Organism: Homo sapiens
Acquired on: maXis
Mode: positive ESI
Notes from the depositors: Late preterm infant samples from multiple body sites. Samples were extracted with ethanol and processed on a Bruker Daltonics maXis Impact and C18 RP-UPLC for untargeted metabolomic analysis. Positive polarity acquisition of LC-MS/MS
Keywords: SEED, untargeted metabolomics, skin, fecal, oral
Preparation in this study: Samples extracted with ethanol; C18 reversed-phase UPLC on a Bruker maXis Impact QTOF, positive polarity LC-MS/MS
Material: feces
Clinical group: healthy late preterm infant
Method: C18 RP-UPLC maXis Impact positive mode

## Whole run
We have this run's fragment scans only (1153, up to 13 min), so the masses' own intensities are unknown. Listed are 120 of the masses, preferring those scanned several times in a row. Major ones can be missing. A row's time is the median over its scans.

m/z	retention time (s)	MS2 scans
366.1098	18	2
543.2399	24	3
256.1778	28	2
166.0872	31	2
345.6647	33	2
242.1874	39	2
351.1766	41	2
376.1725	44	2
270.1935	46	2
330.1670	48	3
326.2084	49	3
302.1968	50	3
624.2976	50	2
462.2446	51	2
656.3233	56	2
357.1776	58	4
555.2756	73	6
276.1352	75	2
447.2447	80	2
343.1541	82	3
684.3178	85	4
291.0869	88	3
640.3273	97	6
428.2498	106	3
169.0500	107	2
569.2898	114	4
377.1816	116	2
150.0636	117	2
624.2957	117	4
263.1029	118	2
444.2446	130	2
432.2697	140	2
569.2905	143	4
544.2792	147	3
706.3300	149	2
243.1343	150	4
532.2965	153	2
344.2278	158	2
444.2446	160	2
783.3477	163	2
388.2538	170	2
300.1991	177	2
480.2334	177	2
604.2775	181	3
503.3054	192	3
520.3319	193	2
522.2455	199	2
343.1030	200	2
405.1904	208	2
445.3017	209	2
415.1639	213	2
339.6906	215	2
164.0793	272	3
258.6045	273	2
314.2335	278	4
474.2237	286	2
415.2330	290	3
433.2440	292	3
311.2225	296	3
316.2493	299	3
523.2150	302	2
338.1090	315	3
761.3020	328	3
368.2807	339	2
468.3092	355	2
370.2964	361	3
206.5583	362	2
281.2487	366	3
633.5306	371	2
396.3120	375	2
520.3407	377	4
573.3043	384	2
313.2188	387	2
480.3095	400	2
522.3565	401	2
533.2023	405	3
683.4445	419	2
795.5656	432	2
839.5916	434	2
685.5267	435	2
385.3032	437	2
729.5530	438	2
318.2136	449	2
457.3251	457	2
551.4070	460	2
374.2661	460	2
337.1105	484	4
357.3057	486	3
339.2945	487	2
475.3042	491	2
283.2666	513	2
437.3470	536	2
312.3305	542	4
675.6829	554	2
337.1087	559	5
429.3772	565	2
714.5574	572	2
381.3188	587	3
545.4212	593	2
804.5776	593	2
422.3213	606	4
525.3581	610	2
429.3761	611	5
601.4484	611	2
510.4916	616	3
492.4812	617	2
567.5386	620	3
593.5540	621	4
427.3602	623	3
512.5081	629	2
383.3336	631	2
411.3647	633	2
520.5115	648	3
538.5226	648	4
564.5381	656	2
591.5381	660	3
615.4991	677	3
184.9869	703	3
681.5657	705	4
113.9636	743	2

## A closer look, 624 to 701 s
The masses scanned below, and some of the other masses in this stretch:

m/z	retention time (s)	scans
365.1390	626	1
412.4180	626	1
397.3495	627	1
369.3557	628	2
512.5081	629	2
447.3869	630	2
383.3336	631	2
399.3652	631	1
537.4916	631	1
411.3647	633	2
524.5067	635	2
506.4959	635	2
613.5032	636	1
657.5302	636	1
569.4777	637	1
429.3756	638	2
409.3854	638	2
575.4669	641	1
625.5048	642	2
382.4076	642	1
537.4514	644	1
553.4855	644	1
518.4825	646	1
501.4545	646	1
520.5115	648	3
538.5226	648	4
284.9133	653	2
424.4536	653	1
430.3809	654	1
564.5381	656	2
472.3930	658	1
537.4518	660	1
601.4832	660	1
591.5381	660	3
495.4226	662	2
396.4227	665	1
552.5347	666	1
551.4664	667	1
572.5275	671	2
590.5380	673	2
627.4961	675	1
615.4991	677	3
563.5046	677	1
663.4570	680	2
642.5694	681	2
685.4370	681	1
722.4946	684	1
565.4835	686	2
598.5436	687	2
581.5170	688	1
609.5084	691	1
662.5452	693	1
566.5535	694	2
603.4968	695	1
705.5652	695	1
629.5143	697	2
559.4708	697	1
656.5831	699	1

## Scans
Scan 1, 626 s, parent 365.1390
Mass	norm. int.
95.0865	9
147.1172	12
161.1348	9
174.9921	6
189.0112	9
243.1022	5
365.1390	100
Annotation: Tentative composition C22H21O5+. A better scan would help confirm this. Estimated probability 0.69.
Peak assignments: m/z 95.0865 C7H11+; m/z 147.1172 C11H15+; m/z 243.1022 C15H15O3+; m/z 365.1390 C22H21O5+ (precursor)

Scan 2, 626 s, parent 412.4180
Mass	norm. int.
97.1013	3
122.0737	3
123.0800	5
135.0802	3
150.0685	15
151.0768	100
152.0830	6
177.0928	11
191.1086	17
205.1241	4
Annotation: Formula candidates: C26H54NO2+ 0.89. The first would be C26H53NO2 as [M+H]+.

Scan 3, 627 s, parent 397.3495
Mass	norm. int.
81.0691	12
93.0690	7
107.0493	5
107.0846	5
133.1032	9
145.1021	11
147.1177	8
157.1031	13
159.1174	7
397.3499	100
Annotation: The ion is C28H45O+. Estimated probability 1.00.
Peak assignments: m/z 81.0691 C6H9+; m/z 93.0690 C7H9+; m/z 107.0493 C7H7O+; m/z 107.0846 C8H11+; m/z 145.1021 C11H13+; m/z 147.1177 C11H15+; m/z 157.1031 C12H13+; m/z 159.1174 C12H15+; m/z 397.3499 C28H45O+ (precursor)
Ranked candidates for C28H44O [M+H]+: 0.21 ergosta-5,7,24(28)-trien-3beta-ol, C=C(CCC(C)C1CCC2C3=CC=C4CC(O)CCC4(C)C3CCC21C)C(C)C; 0.79 something else

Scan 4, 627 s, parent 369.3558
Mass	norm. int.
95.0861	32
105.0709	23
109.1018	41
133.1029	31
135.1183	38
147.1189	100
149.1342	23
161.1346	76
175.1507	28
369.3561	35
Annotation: Ion C27H45+, likely [M+H-2H2O]+ of C27H48O2; structure open. Estimated probability 0.74. Class: Steroids and steroid derivatives. A better scan would help confirm this.
Peak assignments: m/z 95.0861 C7H11+; m/z 105.0709 C8H9+; m/z 109.1018 C8H13+; m/z 133.1029 C10H13+; m/z 135.1183 C10H15+; m/z 149.1342 C11H17+; m/z 369.3561 C27H45+ (precursor)
Ranked candidates for C27H48O2 [M+H-2H2O]+: 0.10 5-beta-cholestan-3-beta,6-beta-diol, CC(C)CCCC(C)C1CCC2C3CC(O)C4CC(O)CCC4(C)C3CCC12C; 0.05 CC(C)CCCC(C)C1CCC2C3CCC4CC(O)CC(O)C4(C)C3CCC12C; 0.04 5beta-cholestane-3alpha,7alpha-diol, CC(C)CCCC(C)C1CCC2C3C(O)CC4CC(O)CCC4(C)C3CCC12C; 0.04 5alpha-Hydroxycholesterol, CC(C)CCCC(C)C1CCC2C3CCC4(O)CC(O)CCC4(C)C3CCC12C; 0.77 something else

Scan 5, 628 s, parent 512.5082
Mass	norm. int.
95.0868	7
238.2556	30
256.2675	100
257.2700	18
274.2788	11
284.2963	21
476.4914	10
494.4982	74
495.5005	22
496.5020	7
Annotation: The ion is C32H66NO3+.

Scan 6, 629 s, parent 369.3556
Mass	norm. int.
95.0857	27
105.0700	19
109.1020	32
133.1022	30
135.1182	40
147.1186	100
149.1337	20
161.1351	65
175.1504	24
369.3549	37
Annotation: Ion C27H45+, likely [M+H-2H2O]+ of C27H48O2; structure open. Estimated probability 0.74. Class: Steroids and steroid derivatives. A better scan would help confirm this.
Peak assignments: m/z 95.0857 C7H11+; m/z 105.0700 C8H9+; m/z 109.1020 C8H13+; m/z 133.1022 C10H13+; m/z 135.1182 C10H15+; m/z 147.1186 C11H15+; m/z 149.1337 C11H17+; m/z 369.3549 C27H45+ (precursor)
Ranked candidates for C27H48O2 [M+H-2H2O]+: 0.10 5-beta-cholestan-3-beta,6-beta-diol, CC(C)CCCC(C)C1CCC2C3CC(O)C4CC(O)CCC4(C)C3CCC12C; 0.05 CC(C)CCCC(C)C1CCC2C3CCC4CC(O)CC(O)C4(C)C3CCC12C; 0.04 5beta-cholestane-3alpha,7alpha-diol, CC(C)CCCC(C)C1CCC2C3C(O)CC4CC(O)CCC4(C)C3CCC12C; 0.04 5alpha-Hydroxycholesterol, CC(C)CCCC(C)C1CCC2C3CCC4(O)CC(O)CCC4(C)C3CCC12C; 0.77 something else

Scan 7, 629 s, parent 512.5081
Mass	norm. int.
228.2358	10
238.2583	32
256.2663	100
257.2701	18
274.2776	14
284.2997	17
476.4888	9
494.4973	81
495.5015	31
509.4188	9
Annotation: Tentatively the lipid Cer 32:0;O2 (C32H65NO3, [M+H]+). A better scan would help confirm this. Estimated probability 0.59.
Peak assignments: m/z 256.2663 C16H34NO+; m/z 494.4973 C32H64NO2+ (loss of H2O)

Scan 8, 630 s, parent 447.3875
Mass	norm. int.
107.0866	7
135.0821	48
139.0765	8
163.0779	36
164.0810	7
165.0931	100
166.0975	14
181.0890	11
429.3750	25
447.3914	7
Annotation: Ion C29H51O3+, likely [M+H]+ of C29H50O3; structure open. Much of the strong signal is not assigned to this ion.

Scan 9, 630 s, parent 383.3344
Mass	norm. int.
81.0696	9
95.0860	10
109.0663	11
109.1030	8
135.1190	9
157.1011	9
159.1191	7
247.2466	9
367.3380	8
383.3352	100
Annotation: Ion C27H43O+, likely [M+H]+ of C27H42O; structure open. Estimated probability 0.80. Class: Steroids and steroid derivatives.
Peak assignments: m/z 81.0696 C6H9+; m/z 95.0860 C7H11+; m/z 109.0663 C7H9O+; m/z 109.1030 C8H13+; m/z 157.1011 C12H13+; m/z 383.3352 C27H43O+ (precursor)
Ranked candidates for C27H46O3 [M+H-2H2O]+: 0.09 20,22-dihydroxycholesterol, CC(C)CCC(O)C(C)(O)C1CCC2C3CC=C4CC(O)CCC4(C)C3CCC21C; 0.08 4beta,7alpha-dihydroxycholesterol, CC(C)CCCC(C)C1CCC2C3C(O)C=C4C(O)C(O)CCC4(C)C3CCC12C; 0.07 7alpha,25-dihydroxycholesterol, CC(CCCC(C)(C)O)C1CCC2C3C(O)C=C4CC(O)CCC4(C)C3CCC12C; 0.76 something else

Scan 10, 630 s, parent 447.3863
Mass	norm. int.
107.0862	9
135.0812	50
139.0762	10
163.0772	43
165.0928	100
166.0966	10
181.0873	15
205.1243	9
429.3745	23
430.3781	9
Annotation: The ion is C29H51O3+. Estimated probability 1.00. Class: Prenol lipids.
Peak assignments: m/z 107.0862 C8H11+; m/z 135.0812 C9H11O+; m/z 139.0762 C8H11O2+; m/z 163.0772 C10H11O2+; m/z 165.0928 C10H13O2+; m/z 181.0873 C10H13O3+; m/z 205.1243 C13H17O2+; m/z 429.3745 C29H49O2+ (loss of H2O)

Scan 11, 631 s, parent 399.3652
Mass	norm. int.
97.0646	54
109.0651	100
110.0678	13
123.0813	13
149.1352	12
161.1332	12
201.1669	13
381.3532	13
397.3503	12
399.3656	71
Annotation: [M+H]+ of C28H46O; best candidate, uncertain: campest-4-en-3-one, CC(C)C(C)CCC(C)C1CCC2C3CCC4=CC(=O)CCC4(C)C3CCC12C. Estimated probability 0.66. Class: Steroids and steroid derivatives.
Peak assignments: m/z 97.0646 C6H9O+; m/z 109.0651 C7H9O+; m/z 123.0813 C8H11O+; m/z 161.1332 C12H17+; m/z 381.3532 C28H45+ (loss of H2O); m/z 399.3656 C28H47O+ (precursor)
Ranked candidates for C28H46O [M+H]+: 0.66 campest-4-en-3-one, CC(C)C(C)CCC(C)C1CCC2C3CCC4=CC(=O)CCC4(C)C3CCC12C; 0.03 CCC(C)CCCC(C)C1CCC2C3CCC4=CC(=O)CCC4(C)C3CCC12C; 0.31 something else

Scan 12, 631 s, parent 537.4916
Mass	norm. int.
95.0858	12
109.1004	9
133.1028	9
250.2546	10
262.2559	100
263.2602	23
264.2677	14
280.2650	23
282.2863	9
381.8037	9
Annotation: Tentative composition C34H65O4+. Another ion of the same compound would help confirm this. Much of the strong signal is not assigned to this ion.

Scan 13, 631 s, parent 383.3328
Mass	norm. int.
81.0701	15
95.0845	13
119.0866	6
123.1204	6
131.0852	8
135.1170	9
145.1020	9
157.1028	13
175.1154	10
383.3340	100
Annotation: The ion is C27H43O+. Estimated probability 0.98. Class: Steroids and steroid derivatives.
Peak assignments: m/z 81.0701 C6H9+; m/z 95.0845 C7H11+; m/z 119.0866 C9H11+; m/z 131.0852 C10H11+; m/z 135.1170 C10H15+; m/z 145.1020 C11H13+; m/z 157.1028 C12H13+; m/z 383.3340 C27H43O+ (precursor)
Ranked candidates: 0.10 3,5-cholestadien-7-one, CC(C)CCCC(C)C1CCC2C3C(=O)C=C4C=CCCC4(C)C3CCC12C as [M+H]+; 0.08 alfacalcidol, C=C1C(=CC=C2CCCC3(C)C2CCC3C(C)CCCC(C)C)CC(O)CC1O as [M+H-H2O]+; 0.07 cholest-5-ene-3beta,7alpha,26-triol, CC(CO)CCCC(C)C1CCC2C3C(O)C=C4CC(O)CCC4(C)C3CCC12C as [M+H-2H2O]+; 0.04 CC(C=O)CCCC(C)C1CCC2C3C=CC4=CCCCC4(C)C3CCC12C as [M+H]+; 0.71 something else

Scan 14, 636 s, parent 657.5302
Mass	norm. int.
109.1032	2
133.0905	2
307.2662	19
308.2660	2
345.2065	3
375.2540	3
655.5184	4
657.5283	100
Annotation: Ion C36H74NaO8+, likely [M+Na]+ of C36H74O8; structure open. Another ion of the same compound would help confirm this. Estimated probability 0.73.
Peak assignments: m/z 307.2662 C20H35O2+; m/z 657.5283 C36H74NaO8+ (precursor)

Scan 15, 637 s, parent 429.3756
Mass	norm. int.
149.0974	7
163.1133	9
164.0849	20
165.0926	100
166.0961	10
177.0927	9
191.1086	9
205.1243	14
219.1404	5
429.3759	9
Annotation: Ion C29H49O2+, likely [M+H]+ of C29H48O2; structure open. Estimated probability 0.74. Class: Prenol lipids.
Peak assignments: m/z 149.0974 C10H13O+; m/z 163.1133 C11H15O+; m/z 165.0926 C10H13O2+; m/z 177.0927 C11H13O2+; m/z 191.1086 C12H15O2+; m/z 205.1243 C13H17O2+; m/z 219.1404 C14H19O2+; m/z 429.3759 C29H49O2+ (precursor)

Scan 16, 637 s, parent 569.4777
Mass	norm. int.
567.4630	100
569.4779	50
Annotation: Formula candidates: C34H65O6+ 0.48.

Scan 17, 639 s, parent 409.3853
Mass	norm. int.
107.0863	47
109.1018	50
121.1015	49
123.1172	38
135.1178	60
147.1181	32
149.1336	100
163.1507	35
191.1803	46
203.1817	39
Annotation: The ion is C30H49+. Estimated probability 1.00.
Peak assignments: m/z 107.0863 C8H11+; m/z 109.1018 C8H13+; m/z 121.1015 C9H13+; m/z 123.1172 C9H15+; m/z 135.1178 C10H15+; m/z 147.1181 C11H15+; m/z 149.1336 C11H17+; m/z 191.1803 C14H23+; m/z 203.1817 C15H23+

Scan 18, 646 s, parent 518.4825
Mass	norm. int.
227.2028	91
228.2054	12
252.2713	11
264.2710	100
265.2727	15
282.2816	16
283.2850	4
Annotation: The ion is C30H64NO5+. A better scan would help confirm this. Estimated probability 0.90.
Peak assignments: m/z 227.2028 C14H27O2+; m/z 252.2713 C17H34N+; m/z 264.2710 C18H34N+; m/z 282.2816 C18H36NO+

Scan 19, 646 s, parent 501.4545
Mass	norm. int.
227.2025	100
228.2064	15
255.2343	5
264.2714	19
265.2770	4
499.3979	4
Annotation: Tentative composition C30H61O5+. Another ion of the same compound would help confirm this. Estimated probability 0.65.
Peak assignments: m/z 227.2025 C14H27O2+; m/z 255.2343 C16H31O2+

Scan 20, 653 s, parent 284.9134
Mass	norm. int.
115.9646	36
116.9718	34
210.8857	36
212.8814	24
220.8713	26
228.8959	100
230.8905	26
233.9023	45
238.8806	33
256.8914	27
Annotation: Likely inorganic or metal-containing ion. Estimated probability 0.80.

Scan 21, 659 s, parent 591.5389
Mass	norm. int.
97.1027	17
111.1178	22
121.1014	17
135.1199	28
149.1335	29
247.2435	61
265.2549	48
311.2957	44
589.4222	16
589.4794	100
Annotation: Tentative composition C38H71O4+. Estimated probability 0.62.
Peak assignments: m/z 97.1027 C7H13+; m/z 111.1178 C8H15+; m/z 121.1014 C9H13+; m/z 149.1335 C11H17+; m/z 247.2435 C18H31+; m/z 265.2549 C18H33O+; m/z 311.2957 C20H39O2+

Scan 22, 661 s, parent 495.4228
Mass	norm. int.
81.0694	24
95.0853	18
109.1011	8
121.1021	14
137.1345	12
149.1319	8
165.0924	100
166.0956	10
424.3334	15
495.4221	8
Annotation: Formula candidates: C34H55O2+ 0.54. Under C34H55O2+: assigned ions: 165.0924 C10H13O2+, 149.1319 C11H17+, 121.1021 C9H13+, 109.1011 C8H13+, 95.0853 C7H11+, 81.0694 C6H9+.

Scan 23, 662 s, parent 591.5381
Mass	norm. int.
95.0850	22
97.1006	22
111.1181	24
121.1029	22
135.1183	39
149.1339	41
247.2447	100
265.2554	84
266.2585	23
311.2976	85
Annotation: The ion is C38H71O4+. Estimated probability 0.94.
Peak assignments: m/z 95.0850 C7H11+; m/z 97.1006 C7H13+; m/z 111.1181 C8H15+; m/z 121.1029 C9H13+; m/z 135.1183 C10H15+; m/z 149.1339 C11H17+; m/z 247.2447 C18H31+; m/z 265.2554 C18H33O+; m/z 311.2976 C20H39O2+

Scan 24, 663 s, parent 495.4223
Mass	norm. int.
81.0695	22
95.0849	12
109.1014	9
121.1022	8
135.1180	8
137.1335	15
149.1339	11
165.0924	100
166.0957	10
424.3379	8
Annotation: Low-mass fragments fit 149.1339 C11H17+, 137.1335 C10H17+, 135.1180 C10H15+, 121.1022 C9H13+.

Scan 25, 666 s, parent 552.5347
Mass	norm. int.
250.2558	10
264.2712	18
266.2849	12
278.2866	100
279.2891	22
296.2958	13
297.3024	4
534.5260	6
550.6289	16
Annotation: Ion C35H70NO3+, likely [M+H]+ of C35H69NO3; structure open. Estimated probability 0.99. Class: Sphingolipids.
Peak assignments: m/z 250.2558 C17H32N+; m/z 264.2712 C18H34N+; m/z 266.2849 C18H36N+; m/z 278.2866 C19H36N+; m/z 296.2958 C19H38NO+; m/z 534.5260 C35H68NO2+ (loss of H2O)

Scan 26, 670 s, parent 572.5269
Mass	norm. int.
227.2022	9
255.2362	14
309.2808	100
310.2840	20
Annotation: Tentative composition C34H70NO5+. Another ion of the same compound would help confirm this. Estimated probability 0.72.
Peak assignments: m/z 227.2022 C14H27O2+; m/z 309.2808 C20H37O2+

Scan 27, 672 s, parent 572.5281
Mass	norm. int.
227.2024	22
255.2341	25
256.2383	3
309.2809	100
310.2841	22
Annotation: Tentative composition C34H70NO5+. Another ion of the same compound would help confirm this. Estimated probability 0.74.
Peak assignments: m/z 227.2024 C14H27O2+; m/z 255.2341 C16H31O2+; m/z 309.2809 C20H37O2+

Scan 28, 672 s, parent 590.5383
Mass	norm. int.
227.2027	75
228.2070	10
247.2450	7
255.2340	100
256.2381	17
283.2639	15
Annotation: Ion C34H72NO6+, likely [M+NH4]+ of C34H68O6; structure open. Estimated probability 0.73. Class: Fatty Acyls.
Peak assignments: m/z 227.2027 C14H27O2+; m/z 247.2450 C18H31+; m/z 255.2340 C16H31O2+; m/z 283.2639 C18H35O2+
Ranked candidates for C34H68O6 [M+NH4]+: 0.09 CCCCCCCCCCCCCC(=O)OCCOCCOCCOCCOCCCCCCCCCCCC (in silico); 0.03 dodecyl 4-[2-[2-(2-dodecoxyethoxy)ethoxy]ethoxy]butanoate, CCCCCCCCCCCCOCCOCCOCCOCCCC(=O)OCCCCCCCCCCCC; 0.88 something else

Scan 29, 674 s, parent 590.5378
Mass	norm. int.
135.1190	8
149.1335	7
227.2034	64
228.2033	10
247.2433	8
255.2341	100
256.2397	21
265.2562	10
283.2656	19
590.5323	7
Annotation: Ion C34H72NO6+, likely [M+NH4]+ of C34H68O6; structure open. Estimated probability 0.72.
Peak assignments: m/z 149.1335 C11H17+; m/z 247.2433 C18H31+; m/z 255.2341 C16H31O2+; m/z 283.2656 C18H35O2+; m/z 590.5323 C34H72NO6+ (precursor)
Ranked candidates for C34H68O6 [M+NH4]+: 0.09 CCCCCCCCCCCCCC(=O)OCCOCCOCCOCCOCCCCCCCCCCCC (in silico); 0.03 dodecyl 4-[2-[2-(2-dodecoxyethoxy)ethoxy]ethoxy]butanoate, CCCCCCCCCCCCOCCOCCOCCOCCCC(=O)OCCCCCCCCCCCC; 0.88 something else

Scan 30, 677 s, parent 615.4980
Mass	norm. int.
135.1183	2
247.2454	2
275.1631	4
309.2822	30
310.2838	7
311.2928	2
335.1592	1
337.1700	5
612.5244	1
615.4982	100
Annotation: Formula candidates: C34H67N2O7+ 0.11. Low-mass fragments fit 135.1183 C10H15+.

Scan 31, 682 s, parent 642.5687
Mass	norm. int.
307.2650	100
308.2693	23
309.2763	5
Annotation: Tentative composition C38H76NO6+. Estimated probability 0.73.
Peak assignments: m/z 307.2650 C20H35O2+; m/z 309.2763 C20H37O2+
Ranked candidates for C38H72O6 [M+NH4]+: 0.10 CCCCCC=CCC=CCCCCCCCC(=O)OCCOCCOCCOCCOCCCCCCCCCCCC (in silico); 0.90 something else

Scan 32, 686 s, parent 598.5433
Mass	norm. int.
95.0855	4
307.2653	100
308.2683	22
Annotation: Tentative composition C36H72NO5+.
Peak assignments: m/z 307.2653 C20H35O2+

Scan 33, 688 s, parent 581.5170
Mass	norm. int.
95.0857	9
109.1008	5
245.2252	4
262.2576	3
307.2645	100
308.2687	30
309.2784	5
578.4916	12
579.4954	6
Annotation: The ion is C36H69O5+. Another ion of the same compound would help confirm this. Estimated probability 0.92.
Peak assignments: m/z 95.0857 C7H11+; m/z 109.1008 C8H13+; m/z 307.2645 C20H35O2+; m/z 309.2784 C20H37O2+

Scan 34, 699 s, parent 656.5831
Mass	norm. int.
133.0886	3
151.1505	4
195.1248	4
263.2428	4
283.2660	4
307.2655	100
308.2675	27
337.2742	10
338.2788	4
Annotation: Tentative composition C39H78NO6+. Estimated probability 0.50.
Peak assignments: m/z 283.2660 C18H35O2+; m/z 307.2655 C20H35O2+; m/z 337.2742 C21H37O3+

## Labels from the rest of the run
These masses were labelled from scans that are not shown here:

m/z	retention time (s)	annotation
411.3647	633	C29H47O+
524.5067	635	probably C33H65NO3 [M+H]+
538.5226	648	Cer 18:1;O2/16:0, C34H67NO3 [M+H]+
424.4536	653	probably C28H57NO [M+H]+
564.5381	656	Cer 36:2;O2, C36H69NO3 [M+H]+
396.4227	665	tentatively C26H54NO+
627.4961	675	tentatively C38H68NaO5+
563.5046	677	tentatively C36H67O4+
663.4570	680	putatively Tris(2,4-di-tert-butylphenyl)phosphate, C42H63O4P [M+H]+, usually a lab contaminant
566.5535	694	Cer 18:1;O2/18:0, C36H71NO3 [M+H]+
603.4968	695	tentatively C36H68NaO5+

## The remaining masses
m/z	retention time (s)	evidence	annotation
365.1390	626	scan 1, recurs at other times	tentatively C22H21O5+ (perhaps background, or a peak's tail)
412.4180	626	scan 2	unassigned
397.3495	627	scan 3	C28H45O+
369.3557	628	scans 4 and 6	probably C27H48O2 [M+H-2H2O]+
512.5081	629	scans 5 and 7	tentatively Cer 32:0;O2, C32H65NO3 [M+H]+
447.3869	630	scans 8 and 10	probably C29H50O3 [M+H]+ (the spectrum may be mixed)
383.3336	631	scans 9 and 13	probably C27H42O [M+H]+
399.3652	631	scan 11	tentatively campest-4-en-3-one, C28H46O [M+H]+
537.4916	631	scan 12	tentatively C34H65O4+ (the spectrum may be mixed)
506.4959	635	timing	probably [M+H-H2O]+ of the molecule that gives 524.5067 (C33H65NO3)
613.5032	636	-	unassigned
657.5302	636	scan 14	probably C36H74O8 [M+Na]+
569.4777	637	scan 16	unassigned
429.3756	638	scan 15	probably C29H48O2 [M+H]+
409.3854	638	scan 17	C30H49+
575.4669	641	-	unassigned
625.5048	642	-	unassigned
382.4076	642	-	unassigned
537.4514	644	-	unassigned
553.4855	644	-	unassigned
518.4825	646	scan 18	probably C30H64NO5+
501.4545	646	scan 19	tentatively C30H61O5+
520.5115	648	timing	probably [M+H-H2O]+ of the molecule that gives 538.5226 (Cer 18:1;O2/16:0)
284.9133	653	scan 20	probably an inorganic or metal-containing ion
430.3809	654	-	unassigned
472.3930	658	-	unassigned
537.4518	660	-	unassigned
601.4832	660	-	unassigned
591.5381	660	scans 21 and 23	tentatively C38H71O4+
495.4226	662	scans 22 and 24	unassigned
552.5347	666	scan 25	probably C35H69NO3 [M+H]+
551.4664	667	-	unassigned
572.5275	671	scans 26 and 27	tentatively C34H70NO5+
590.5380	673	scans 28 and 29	probably C34H68O6 [M+NH4]+
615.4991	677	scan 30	unassigned
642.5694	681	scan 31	tentatively C38H76NO6+
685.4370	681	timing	probably [M+Na]+ of the molecule that gives 663.4570 (putatively Tris(2,4-di-tert-butylphenyl)phosphate), usually a lab contaminant
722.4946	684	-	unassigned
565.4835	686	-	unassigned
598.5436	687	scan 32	tentatively C36H72NO5+
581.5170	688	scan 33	probably C36H69O5+
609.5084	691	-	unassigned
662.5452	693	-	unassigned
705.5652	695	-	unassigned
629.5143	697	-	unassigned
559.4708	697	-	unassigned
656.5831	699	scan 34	tentatively C39H78NO6+

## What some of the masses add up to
- At 635 s, 2 masses probably come from one molecule, C33H65NO3: 524.5067 [M+H]+ and 506.4959 [M+H-H2O]+.
- At 648 s, 2 masses probably come from one molecule, Cer 18:1;O2/16:0 (C34H67NO3): 538.5226 [M+H]+ and 520.5115 [M+H-H2O]+.
- At 680 s, 2 masses probably come from one molecule, putatively Tris(2,4-di-tert-butylphenyl)phosphate (C42H63O4P), usually a lab contaminant: 663.4570 [M+H]+ and 685.4370 [M+Na]+.